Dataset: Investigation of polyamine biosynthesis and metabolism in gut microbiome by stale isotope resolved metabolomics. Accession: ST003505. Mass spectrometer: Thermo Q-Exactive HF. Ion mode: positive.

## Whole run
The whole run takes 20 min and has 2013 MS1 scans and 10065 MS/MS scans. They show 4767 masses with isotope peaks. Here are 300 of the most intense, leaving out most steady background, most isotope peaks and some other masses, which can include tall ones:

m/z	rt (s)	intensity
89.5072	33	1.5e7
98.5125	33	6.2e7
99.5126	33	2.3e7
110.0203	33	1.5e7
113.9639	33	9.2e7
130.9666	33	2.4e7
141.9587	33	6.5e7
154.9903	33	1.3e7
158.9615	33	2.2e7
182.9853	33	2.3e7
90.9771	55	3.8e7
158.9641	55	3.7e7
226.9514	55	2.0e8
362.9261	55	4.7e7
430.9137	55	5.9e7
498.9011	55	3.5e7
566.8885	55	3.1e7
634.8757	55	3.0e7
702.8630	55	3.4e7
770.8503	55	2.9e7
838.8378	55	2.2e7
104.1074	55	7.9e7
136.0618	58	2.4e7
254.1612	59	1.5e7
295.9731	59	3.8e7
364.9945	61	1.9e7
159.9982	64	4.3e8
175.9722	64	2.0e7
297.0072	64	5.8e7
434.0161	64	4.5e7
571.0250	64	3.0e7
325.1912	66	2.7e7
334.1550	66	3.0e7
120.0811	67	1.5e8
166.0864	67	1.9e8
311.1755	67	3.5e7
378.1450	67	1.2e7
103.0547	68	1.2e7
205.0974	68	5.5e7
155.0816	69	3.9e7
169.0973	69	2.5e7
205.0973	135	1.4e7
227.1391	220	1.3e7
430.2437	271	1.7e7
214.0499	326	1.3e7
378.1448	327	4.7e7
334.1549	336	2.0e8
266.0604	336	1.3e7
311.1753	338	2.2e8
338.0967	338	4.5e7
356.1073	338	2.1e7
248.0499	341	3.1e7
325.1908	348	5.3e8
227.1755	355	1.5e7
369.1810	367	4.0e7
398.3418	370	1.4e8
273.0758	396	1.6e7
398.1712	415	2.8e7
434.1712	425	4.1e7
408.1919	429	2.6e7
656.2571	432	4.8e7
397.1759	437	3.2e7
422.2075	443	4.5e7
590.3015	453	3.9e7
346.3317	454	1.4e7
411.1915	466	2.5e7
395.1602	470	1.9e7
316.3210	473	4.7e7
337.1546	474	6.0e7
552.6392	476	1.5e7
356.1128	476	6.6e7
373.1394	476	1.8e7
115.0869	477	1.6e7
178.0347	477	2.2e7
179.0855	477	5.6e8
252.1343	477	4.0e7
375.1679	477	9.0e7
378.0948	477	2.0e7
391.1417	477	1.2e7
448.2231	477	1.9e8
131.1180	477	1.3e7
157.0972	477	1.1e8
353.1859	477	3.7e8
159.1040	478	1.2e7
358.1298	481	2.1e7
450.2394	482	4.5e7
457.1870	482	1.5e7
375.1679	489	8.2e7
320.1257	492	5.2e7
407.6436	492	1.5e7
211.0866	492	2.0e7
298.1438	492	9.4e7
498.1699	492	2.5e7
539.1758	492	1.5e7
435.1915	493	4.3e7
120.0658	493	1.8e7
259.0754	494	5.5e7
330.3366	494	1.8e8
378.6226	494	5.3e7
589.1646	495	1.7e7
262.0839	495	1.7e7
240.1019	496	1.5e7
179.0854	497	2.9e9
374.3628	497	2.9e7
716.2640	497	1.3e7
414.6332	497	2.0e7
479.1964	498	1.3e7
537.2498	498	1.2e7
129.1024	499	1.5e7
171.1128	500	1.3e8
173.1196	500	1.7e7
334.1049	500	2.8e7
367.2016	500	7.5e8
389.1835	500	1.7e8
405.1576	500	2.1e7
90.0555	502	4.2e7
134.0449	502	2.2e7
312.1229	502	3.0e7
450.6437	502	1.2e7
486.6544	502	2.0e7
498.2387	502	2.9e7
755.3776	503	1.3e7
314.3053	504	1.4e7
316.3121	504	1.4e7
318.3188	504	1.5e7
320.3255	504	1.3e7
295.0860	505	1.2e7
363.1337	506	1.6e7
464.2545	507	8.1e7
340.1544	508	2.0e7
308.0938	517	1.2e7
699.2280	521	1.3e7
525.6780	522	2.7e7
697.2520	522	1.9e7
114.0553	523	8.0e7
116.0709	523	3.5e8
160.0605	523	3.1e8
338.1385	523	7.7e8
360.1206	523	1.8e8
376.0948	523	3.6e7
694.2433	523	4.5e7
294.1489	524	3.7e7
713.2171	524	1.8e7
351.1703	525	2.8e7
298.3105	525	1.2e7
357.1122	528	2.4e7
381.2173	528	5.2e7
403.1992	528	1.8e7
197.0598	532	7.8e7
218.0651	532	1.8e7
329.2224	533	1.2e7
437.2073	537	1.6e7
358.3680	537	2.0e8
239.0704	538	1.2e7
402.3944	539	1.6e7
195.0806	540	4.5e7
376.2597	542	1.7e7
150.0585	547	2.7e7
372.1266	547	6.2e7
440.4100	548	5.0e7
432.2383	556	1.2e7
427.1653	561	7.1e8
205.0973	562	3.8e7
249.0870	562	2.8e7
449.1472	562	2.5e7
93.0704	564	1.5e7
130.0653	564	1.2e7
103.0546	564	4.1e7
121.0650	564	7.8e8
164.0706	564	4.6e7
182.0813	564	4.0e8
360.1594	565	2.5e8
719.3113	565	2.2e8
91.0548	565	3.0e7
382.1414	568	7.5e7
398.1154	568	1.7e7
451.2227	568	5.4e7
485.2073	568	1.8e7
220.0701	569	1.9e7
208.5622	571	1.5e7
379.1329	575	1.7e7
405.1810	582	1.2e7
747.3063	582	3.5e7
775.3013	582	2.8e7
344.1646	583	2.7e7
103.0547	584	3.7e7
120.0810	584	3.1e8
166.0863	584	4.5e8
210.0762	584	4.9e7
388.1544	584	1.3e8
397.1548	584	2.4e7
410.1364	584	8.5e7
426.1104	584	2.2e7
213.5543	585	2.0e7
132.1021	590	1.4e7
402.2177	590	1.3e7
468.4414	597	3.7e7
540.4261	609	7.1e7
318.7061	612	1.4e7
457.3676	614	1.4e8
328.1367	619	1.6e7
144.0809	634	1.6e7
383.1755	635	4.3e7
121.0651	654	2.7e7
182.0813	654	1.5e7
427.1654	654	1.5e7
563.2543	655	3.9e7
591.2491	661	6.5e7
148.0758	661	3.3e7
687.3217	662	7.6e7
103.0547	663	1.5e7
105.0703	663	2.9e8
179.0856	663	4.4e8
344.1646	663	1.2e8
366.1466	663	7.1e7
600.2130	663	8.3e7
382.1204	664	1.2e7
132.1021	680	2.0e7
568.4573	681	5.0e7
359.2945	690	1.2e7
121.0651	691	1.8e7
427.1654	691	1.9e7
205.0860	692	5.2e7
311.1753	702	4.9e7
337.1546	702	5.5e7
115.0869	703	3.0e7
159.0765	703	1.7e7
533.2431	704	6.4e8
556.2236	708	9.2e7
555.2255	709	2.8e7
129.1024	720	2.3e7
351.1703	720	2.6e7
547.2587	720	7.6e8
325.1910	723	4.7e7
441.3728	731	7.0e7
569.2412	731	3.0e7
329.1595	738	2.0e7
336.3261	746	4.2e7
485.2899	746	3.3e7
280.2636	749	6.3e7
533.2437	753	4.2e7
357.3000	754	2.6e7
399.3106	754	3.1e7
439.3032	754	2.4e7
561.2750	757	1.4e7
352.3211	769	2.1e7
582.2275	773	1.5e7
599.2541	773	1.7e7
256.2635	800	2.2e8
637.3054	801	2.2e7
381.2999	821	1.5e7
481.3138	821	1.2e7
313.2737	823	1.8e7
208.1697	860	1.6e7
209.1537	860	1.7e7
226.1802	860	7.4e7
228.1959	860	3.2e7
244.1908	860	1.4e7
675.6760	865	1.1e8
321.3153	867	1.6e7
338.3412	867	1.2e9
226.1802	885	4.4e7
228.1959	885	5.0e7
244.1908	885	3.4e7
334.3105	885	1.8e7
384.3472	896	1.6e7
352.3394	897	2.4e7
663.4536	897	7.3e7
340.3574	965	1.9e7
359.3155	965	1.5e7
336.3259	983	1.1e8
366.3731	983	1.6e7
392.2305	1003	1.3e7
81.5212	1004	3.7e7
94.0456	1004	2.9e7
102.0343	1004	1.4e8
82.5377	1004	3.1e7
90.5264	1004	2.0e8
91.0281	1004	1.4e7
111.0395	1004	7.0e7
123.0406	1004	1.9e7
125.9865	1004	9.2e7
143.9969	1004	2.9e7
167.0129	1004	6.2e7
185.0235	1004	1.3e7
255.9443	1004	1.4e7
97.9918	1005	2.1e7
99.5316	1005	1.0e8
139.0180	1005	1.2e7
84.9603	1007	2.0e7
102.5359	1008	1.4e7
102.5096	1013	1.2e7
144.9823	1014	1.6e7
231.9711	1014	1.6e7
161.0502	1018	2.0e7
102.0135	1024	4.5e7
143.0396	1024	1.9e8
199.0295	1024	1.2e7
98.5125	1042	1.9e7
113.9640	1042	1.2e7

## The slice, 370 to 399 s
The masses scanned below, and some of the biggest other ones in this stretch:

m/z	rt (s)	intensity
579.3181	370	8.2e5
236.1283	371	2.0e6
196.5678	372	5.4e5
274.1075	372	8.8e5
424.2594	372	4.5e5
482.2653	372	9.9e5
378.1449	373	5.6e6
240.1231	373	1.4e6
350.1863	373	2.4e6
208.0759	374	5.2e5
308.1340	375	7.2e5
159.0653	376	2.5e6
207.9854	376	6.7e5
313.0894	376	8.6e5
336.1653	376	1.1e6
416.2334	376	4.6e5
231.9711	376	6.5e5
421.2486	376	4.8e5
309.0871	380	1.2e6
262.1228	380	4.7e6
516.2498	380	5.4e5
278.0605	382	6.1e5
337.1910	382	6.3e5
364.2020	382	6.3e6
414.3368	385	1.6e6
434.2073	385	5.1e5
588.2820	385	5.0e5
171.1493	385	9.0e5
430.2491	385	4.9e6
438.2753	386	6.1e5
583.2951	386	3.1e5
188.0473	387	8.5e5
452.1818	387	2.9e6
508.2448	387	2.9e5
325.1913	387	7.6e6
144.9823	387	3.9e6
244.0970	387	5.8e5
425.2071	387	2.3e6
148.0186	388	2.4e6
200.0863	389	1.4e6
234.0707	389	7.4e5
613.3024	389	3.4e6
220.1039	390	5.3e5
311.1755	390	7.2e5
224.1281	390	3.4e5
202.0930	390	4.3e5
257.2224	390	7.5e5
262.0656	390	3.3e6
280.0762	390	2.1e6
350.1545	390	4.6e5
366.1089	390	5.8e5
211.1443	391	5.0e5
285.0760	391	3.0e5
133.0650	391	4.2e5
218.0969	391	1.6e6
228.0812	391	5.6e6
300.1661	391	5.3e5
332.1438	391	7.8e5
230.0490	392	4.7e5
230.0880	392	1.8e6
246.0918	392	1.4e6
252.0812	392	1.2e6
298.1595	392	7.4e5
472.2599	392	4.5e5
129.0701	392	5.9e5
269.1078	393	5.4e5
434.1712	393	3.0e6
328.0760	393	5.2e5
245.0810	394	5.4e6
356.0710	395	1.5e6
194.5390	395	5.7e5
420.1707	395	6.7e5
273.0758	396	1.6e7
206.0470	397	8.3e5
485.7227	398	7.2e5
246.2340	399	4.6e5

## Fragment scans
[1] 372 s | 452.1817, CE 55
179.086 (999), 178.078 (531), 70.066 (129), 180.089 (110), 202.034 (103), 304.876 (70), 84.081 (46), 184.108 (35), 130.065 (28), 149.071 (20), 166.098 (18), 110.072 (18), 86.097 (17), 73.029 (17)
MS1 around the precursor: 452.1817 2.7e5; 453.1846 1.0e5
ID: Fragments: 179.086 C14H11+, 84.081 C5H10N+, 70.066 C4H8N+. Tentative composition C24H26N3O6+.

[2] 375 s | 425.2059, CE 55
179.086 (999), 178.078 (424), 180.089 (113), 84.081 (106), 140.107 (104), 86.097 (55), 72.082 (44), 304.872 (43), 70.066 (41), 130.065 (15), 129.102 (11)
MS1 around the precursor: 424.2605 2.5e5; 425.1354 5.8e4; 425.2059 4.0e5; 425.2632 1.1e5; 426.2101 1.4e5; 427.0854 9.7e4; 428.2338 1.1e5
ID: Assigned product ions: 179.086 C14H11+, 140.107 C8H14NO+, 86.097 C5H12N+, 84.081 C5H10N+, 72.082 C4H10N+, 70.066 C4H8N+. [M+H]+ of C24H28N2O5; a weak lead is CC(=O)N(C)CCCCC(NC(=O)OCC1c2ccccc2-c2ccccc21)C(=O)O or something close to it.

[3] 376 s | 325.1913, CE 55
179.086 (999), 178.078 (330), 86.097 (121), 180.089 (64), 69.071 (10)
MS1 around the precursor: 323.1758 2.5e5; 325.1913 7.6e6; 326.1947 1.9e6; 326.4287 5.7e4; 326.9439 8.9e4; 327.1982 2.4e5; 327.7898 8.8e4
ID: Assigned product ions: 179.086 C14H11+, 86.097 C5H12N+. Ion formula C20H25N2O2+; adduct and structure open. Likely class: Fluorenes.

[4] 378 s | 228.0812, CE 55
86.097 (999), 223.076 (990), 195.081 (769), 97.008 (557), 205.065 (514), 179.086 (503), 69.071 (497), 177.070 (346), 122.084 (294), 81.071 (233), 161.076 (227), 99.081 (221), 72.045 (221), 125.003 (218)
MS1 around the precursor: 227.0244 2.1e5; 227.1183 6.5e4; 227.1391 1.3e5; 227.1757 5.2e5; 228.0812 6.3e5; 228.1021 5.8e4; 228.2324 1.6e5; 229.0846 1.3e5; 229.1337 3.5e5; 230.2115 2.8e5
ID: By mass alone: 99.081 C6H11O+, 86.097 C5H12N+, 81.071 C6H9+, 69.071 C5H9+. Often a marker: 86.097 (leucine or isoleucine immonium); isomers are possible.

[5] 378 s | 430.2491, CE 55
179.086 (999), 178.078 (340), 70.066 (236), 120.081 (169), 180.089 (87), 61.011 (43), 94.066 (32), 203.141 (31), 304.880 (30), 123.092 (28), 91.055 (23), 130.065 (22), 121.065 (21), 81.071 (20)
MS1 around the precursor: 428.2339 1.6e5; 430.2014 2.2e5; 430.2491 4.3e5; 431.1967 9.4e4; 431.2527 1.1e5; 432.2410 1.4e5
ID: Ranked ion formulas (unconfirmed): C27H32N3O2+, score 0.68. Top candidate: [M+H]+ of C27H31N3O2. Under C27H32N3O2+: assigned ions: 179.086 C14H11+, 120.081 C8H10N+, 70.066 C4H8N+.

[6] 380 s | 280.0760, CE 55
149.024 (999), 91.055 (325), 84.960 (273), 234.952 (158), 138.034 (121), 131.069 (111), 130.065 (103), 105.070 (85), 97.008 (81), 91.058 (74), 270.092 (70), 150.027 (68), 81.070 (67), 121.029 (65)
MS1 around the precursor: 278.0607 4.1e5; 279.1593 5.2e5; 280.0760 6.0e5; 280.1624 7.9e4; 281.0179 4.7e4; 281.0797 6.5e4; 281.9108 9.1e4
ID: By mass alone: 149.024 C8H5O3+, 130.065 C9H8N+, 105.070 C8H9+, 91.055 C7H7+, 81.070 C6H9+. Often a marker: 149.024 (phthalate), 91.055 (benzyl or tropylium); isomers are possible.

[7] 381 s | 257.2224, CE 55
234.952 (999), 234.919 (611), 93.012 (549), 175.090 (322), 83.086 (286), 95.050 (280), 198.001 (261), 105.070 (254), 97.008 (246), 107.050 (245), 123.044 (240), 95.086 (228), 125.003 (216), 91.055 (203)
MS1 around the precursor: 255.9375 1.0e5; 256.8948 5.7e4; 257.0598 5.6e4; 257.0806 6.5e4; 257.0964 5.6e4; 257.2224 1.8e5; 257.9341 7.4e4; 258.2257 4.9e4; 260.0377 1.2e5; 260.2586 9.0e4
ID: Tentative composition C14H29N2O2+. This spectrum alone may not be enough to confirm it. Much of the strong signal is not assigned to this ion. The spectrum may be mixed.

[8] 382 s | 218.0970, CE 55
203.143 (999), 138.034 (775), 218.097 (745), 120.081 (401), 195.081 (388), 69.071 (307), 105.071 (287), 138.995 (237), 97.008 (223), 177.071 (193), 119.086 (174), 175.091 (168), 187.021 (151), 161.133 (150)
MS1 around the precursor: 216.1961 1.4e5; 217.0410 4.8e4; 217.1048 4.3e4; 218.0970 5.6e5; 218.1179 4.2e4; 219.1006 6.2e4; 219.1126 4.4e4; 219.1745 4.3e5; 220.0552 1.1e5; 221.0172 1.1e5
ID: Precursor loses HNCO to 175.091. By mass alone: 69.071 C5H9+.

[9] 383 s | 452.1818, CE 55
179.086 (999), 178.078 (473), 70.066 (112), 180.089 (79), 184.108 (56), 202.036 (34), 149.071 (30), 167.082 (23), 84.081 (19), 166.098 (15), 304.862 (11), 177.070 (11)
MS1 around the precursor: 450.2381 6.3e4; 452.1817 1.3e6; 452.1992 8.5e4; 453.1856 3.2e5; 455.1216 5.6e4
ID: Assigned ions: 184.108 C8H14N3O2+, 179.086 C14H11+, 70.066 C4H8N+. Tentative composition C24H26N3O6+.

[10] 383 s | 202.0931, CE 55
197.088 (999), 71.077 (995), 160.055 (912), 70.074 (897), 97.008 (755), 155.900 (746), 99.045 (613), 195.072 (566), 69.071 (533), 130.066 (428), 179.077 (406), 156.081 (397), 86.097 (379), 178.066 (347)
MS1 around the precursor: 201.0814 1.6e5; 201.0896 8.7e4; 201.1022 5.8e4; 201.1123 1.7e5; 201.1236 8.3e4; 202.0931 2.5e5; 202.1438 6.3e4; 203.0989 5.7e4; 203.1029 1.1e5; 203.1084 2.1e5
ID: Unassigned.

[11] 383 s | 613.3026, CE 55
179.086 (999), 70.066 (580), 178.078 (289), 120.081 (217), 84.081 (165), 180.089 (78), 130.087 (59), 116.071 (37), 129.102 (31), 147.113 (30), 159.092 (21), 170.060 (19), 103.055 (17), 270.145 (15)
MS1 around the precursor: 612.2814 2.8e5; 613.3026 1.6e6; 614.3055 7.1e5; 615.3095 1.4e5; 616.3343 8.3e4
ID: Peaks explained: 179.086 C14H11+, 70.066 C4H8N+. Tentative composition C35H41N4O6+.

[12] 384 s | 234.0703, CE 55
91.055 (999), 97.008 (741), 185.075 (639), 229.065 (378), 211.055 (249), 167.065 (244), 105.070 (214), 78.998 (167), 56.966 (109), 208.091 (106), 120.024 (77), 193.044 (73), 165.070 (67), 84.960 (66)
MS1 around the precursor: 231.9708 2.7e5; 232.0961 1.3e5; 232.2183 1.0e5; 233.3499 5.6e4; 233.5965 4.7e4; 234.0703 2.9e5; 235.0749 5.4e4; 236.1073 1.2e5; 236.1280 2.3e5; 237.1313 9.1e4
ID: By mass alone: 105.070 C8H9+, 91.055 C7H7+. Often a marker: 91.055 (benzyl or tropylium); isomers are possible.

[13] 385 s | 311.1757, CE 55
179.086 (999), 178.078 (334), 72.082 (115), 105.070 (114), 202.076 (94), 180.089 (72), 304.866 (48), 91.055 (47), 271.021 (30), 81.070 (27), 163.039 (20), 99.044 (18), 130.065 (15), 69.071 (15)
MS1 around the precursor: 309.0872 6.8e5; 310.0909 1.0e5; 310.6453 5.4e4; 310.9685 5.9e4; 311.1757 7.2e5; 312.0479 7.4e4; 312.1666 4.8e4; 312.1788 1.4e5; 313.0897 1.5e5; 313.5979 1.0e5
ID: Peaks explained: 179.086 C14H11+, 105.070 C8H9+, 91.055 C7H7+, 72.082 C4H10N+. [M+H]+ of C19H22N2O2; a weak lead is NCCCCNC(=O)OCC1c2ccccc2-c2ccccc21 or something close to it. Likely class: Fluorenes.
Ranked candidates for C19H22N2O2 [M+H]+:
  NCCCCNC(=O)OCC1c2ccccc2-c2ccccc21 0.45
  other 0.55

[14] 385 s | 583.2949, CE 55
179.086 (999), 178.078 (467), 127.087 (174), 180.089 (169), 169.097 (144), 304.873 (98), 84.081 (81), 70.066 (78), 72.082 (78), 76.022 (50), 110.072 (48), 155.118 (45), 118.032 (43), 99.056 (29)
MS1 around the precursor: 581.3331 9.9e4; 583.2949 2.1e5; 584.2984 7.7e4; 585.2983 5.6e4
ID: By mass alone: 169.097 C8H13N2O2+, 127.087 C6H11N2O+, 84.081 C5H10N+, 72.082 C4H10N+, 70.066 C4H8N+. Ranked ion formulas (unconfirmed): C31H43N4O5S+, score 0.13.

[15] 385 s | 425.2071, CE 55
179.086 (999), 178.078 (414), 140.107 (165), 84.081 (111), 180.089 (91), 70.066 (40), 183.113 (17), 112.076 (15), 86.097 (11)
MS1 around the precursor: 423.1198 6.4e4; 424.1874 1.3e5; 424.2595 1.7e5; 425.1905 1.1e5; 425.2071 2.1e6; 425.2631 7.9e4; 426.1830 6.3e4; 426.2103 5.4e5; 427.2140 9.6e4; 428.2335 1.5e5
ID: Fragment formulas: 179.086 C14H11+, 140.107 C8H14NO+, 84.081 C5H10N+. [M+H]+ of C24H28N2O5; a weak lead is CC(=O)N(C)CCCCC(NC(=O)OCC1c2ccccc2-c2ccccc21)C(=O)O or something close to it.

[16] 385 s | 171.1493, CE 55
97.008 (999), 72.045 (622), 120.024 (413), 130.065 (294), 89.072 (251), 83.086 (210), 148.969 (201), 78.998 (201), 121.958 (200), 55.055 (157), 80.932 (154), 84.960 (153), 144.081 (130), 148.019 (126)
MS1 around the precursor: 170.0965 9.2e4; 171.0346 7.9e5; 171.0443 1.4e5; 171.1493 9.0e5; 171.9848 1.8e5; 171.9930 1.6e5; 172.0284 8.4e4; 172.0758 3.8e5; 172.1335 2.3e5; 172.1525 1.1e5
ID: Peaks explained: 89.072 C3H9N2O+, 72.045 C3H6NO+. Tentative composition C9H19N2O+. Much of the strong signal is not assigned to this ion. The spectrum may be mixed.

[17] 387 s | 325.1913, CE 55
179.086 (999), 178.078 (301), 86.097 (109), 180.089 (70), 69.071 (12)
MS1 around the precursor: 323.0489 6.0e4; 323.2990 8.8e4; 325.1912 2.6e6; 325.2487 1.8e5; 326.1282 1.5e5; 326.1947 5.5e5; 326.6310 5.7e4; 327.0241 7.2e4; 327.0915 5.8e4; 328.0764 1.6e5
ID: Assigned product ions: 179.086 C14H11+, 86.097 C5H12N+. Ion formula C20H25N2O2+; adduct and structure open. Likely class: Fluorenes.

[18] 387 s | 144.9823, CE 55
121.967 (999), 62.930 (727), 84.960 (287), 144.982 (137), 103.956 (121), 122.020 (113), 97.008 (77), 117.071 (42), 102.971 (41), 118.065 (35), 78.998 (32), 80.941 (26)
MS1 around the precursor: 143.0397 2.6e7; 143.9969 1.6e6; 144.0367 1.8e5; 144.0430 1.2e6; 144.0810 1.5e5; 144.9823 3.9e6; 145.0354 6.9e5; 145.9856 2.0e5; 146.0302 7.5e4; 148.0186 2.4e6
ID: Reads as inorganic or metal-containing ion.

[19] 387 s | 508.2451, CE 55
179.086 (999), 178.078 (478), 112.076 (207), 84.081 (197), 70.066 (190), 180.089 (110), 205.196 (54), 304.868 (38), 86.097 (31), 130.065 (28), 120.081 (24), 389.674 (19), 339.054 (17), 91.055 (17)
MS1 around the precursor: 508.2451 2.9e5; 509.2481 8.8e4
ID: Peaks explained: 179.086 C14H11+, 112.076 C6H10NO+. [M+H]+ of C28H33N3O6; a weak lead is CC(C)CC(NC(=O)C1CCCN1C(=O)CNC(=O)OCC1c2ccccc2-c2ccccc21)C(=O)O or something close to it. Likely class: Polypeptides.
Ranked candidates for C28H33N3O6 [M+H]+:
  CC(C)CC(NC(=O)C1CCCN1C(=O)CNC(=O)OCC1c2ccccc2-c2ccccc21)C(=O)O 0.18
  CC(C)CC(NC(=O)CNC(=O)OCC1c2ccccc2-c2ccccc21)C(=O)N1CCCC1C(=O)O (in silico) 0.05
  other 0.77

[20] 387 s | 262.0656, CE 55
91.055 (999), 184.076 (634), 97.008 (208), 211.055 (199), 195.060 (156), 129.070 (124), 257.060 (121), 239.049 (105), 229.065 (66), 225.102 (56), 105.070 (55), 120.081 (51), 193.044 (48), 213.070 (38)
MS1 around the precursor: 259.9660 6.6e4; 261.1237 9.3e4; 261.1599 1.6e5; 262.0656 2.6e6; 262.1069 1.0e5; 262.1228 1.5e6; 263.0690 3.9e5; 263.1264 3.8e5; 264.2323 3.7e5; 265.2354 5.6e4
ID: By mass alone: 129.070 C10H9+, 120.081 C8H10N+, 105.070 C8H9+, 91.055 C7H7+. Often a marker: 91.055 (benzyl or tropylium); isomers are possible.

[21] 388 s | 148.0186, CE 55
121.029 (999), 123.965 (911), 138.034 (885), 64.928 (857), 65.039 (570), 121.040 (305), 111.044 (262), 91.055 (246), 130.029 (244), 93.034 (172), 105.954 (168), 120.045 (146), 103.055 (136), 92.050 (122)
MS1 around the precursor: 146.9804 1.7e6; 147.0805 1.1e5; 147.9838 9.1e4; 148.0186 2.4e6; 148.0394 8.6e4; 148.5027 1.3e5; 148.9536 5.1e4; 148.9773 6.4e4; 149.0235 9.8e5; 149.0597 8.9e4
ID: No annotation.

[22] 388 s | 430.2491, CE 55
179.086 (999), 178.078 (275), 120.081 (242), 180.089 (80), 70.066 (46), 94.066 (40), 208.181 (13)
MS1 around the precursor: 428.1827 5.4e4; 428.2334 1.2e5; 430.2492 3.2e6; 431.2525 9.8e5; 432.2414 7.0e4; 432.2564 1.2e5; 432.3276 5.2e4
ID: Assigned product ions: 179.086 C14H11+, 120.081 C8H10N+. Best formula C27H31N3O2 as [M+H]+; not identified further.

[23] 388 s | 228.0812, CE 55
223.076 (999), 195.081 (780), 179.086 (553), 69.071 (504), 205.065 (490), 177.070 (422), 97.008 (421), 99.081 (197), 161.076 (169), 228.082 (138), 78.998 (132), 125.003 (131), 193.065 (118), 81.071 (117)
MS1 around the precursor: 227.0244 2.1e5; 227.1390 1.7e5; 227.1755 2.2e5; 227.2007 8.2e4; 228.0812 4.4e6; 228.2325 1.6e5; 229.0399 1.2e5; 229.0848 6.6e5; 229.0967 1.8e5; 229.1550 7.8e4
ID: By mass alone: 99.081 C6H11O+, 81.071 C6H9+, 69.071 C5H9+.

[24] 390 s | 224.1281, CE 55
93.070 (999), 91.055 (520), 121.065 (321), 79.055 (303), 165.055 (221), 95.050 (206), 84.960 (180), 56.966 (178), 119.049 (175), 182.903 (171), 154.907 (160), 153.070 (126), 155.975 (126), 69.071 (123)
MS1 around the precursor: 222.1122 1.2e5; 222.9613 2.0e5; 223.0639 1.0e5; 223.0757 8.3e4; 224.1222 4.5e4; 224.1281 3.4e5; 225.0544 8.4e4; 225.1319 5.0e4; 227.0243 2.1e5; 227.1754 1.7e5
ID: Fragments: 93.070 C7H9+, 91.055 C7H7+. Ion formula C12H18NO3+; adduct and structure open.

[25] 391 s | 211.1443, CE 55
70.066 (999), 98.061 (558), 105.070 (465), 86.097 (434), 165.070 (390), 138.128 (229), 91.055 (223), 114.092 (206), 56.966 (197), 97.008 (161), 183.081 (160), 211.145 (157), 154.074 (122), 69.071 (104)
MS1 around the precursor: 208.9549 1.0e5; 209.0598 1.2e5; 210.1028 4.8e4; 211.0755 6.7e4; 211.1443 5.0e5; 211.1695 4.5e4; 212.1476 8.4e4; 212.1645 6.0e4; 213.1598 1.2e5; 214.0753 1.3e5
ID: Assigned product ions: 138.128 C9H16N+, 105.070 C8H9+, 98.061 C5H8NO+, 91.055 C7H7+, 86.097 C5H12N+, 70.066 C4H8N+. [M+H]+ of C11H18N2O2; a weak lead is Cyclo(proline-leucine), CC(C)CC1NC(=O)C2CCCN2C1=O or something close to it. Likely class: Carboxylic acids and derivatives.

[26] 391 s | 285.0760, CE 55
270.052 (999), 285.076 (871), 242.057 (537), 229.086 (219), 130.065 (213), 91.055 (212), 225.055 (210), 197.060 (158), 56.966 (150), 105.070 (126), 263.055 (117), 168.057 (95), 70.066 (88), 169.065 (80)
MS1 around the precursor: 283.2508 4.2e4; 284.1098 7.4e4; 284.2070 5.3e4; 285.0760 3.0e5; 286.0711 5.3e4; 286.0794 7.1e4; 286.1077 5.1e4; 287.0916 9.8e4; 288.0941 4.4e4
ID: Precursor loses C2H4O2 to 225.055. Assigned ions: 229.086 C14H13O3+, 225.055 C14H9O3+, 197.060 C13H9O2+, 169.065 C12H9O+, 105.070 C8H9+, 91.055 C7H7+. C16H13O5+; most likely C16H12O5 as [M+H]+. No structure assigned.

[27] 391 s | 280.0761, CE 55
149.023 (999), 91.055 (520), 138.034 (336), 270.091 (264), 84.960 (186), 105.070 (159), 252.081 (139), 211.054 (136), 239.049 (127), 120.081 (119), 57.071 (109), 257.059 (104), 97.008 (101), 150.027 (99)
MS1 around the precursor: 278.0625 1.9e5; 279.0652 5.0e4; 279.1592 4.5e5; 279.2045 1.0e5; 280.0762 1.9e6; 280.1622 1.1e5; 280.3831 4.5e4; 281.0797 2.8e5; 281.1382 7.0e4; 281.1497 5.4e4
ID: Precursor loses CO to 252.081. By mass alone: 149.023 C8H5O3+, 120.081 C8H10N+, 105.070 C8H9+, 91.055 C7H7+. Often a marker: 149.023 (phthalate), 91.055 (benzyl or tropylium); isomers are possible.

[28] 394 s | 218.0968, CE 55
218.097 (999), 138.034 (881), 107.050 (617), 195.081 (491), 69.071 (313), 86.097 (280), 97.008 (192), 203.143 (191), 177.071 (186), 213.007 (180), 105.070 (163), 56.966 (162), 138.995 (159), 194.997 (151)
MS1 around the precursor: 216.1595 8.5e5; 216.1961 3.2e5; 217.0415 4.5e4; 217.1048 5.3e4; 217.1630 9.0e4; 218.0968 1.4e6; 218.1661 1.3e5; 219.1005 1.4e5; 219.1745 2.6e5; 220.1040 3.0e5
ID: By mass alone: 86.097 C5H12N+, 69.071 C5H9+. Often a marker: 86.097 (leucine or isoleucine immonium); isomers are possible.

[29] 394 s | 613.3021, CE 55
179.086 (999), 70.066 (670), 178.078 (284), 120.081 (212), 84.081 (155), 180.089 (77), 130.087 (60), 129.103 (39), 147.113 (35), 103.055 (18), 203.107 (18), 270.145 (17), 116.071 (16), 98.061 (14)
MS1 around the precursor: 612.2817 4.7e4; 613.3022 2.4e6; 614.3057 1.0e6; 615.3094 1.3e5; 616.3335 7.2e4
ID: Peaks explained: 179.086 C14H11+, 120.081 C8H10N+, 84.081 C5H10N+, 70.066 C4H8N+. Tentative composition C35H41N4O6+.

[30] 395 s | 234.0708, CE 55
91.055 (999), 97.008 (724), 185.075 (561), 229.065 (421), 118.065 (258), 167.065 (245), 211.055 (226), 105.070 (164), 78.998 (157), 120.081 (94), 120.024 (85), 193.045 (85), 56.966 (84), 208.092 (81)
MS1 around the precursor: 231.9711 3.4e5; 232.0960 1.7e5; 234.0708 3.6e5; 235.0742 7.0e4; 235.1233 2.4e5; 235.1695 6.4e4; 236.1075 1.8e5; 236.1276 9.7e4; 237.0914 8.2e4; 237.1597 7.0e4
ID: By mass alone: 120.081 C8H10N+, 118.065 C8H8N+, 105.070 C8H9+, 91.055 C7H7+. Often a marker: 91.055 (benzyl or tropylium); isomers are possible.

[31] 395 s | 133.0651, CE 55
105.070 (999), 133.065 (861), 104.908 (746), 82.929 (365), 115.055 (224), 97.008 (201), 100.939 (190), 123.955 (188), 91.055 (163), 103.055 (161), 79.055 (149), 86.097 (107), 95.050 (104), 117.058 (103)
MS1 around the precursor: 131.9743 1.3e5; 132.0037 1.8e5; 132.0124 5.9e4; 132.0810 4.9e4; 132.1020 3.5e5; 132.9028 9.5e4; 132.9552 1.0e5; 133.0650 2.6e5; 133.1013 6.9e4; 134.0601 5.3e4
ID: Precursor loses CO to 105.070. By mass alone: 115.055 C9H7+, 105.070 C8H9+, 103.055 C8H7+, 91.055 C7H7+, 79.055 C6H7+. Often a marker: 91.055 (benzyl or tropylium); isomers are possible. The spectrum may be mixed.

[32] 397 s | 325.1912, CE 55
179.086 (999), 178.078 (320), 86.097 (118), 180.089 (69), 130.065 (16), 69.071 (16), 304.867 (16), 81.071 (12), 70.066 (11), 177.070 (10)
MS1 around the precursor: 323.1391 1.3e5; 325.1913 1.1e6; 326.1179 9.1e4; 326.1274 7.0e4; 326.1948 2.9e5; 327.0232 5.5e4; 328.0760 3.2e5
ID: Assigned product ions: 179.086 C14H11+, 86.097 C5H12N+. Ion formula C20H25N2O2+; adduct and structure open. Likely class: Fluorenes.

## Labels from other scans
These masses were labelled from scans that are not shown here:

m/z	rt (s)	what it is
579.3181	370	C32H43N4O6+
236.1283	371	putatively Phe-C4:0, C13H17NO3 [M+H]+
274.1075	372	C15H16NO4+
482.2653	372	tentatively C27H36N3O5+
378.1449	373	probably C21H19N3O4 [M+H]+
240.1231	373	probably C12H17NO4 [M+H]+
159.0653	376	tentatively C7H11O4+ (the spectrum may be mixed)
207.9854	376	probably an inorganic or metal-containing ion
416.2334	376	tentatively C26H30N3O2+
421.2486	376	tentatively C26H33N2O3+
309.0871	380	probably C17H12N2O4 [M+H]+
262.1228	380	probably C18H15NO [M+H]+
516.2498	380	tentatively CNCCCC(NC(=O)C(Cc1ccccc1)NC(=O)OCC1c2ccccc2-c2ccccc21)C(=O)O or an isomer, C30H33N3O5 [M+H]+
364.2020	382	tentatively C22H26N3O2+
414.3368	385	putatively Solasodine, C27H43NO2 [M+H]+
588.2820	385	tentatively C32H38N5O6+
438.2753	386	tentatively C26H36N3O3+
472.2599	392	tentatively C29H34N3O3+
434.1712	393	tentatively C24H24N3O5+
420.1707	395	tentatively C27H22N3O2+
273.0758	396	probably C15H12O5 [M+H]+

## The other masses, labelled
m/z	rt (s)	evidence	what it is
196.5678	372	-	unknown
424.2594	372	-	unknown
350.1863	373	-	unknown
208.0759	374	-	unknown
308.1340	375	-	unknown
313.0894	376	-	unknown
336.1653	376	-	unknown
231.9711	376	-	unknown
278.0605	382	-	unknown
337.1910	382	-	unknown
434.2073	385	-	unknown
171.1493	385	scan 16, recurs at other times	tentatively C9H19N2O+ (the spectrum may be mixed) (perhaps background, or a peak's tail)
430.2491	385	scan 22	probably C27H31N3O2 [M+H]+
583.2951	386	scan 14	unknown
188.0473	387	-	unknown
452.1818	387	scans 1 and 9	tentatively C24H26N3O6+
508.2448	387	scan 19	tentatively CC(C)CC(NC(=O)C1CCCN1C(=O)CNC(=O)OCC1c2ccccc2-c2ccccc21)C(=O)O or an isomer, C28H33N3O6 [M+H]+
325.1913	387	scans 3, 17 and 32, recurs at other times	C20H25N2O2+ (perhaps background, or a peak's tail)
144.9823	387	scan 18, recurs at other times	probably an inorganic or metal-containing ion (perhaps background, or a peak's tail)
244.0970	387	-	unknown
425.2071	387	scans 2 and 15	tentatively CC(=O)N(C)CCCCC(NC(=O)OCC1c2ccccc2-c2ccccc21)C(=O)O or an isomer, C24H28N2O5 [M+H]+
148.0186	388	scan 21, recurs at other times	unknown (perhaps background, or a peak's tail)
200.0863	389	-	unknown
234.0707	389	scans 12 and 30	unknown
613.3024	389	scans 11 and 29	tentatively C35H41N4O6+
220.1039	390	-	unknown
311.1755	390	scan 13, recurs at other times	tentatively NCCCCNC(=O)OCC1c2ccccc2-c2ccccc21 or an isomer, C19H22N2O2 [M+H]+ (perhaps background, or a peak's tail)
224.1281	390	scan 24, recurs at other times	C12H18NO3+ (perhaps background, or a peak's tail)
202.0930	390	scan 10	unknown
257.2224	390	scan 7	tentatively C14H29N2O2+ (the spectrum may be mixed)
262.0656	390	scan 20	unknown
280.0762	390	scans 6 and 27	unknown
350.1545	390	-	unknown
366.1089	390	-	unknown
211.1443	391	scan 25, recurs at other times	tentatively Cyclo(proline-leucine) or an isomer, C11H18N2O2 [M+H]+ (perhaps background, or a peak's tail)
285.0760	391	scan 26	probably C16H12O5 [M+H]+
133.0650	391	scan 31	unknown
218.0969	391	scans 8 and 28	unknown
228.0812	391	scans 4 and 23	unknown
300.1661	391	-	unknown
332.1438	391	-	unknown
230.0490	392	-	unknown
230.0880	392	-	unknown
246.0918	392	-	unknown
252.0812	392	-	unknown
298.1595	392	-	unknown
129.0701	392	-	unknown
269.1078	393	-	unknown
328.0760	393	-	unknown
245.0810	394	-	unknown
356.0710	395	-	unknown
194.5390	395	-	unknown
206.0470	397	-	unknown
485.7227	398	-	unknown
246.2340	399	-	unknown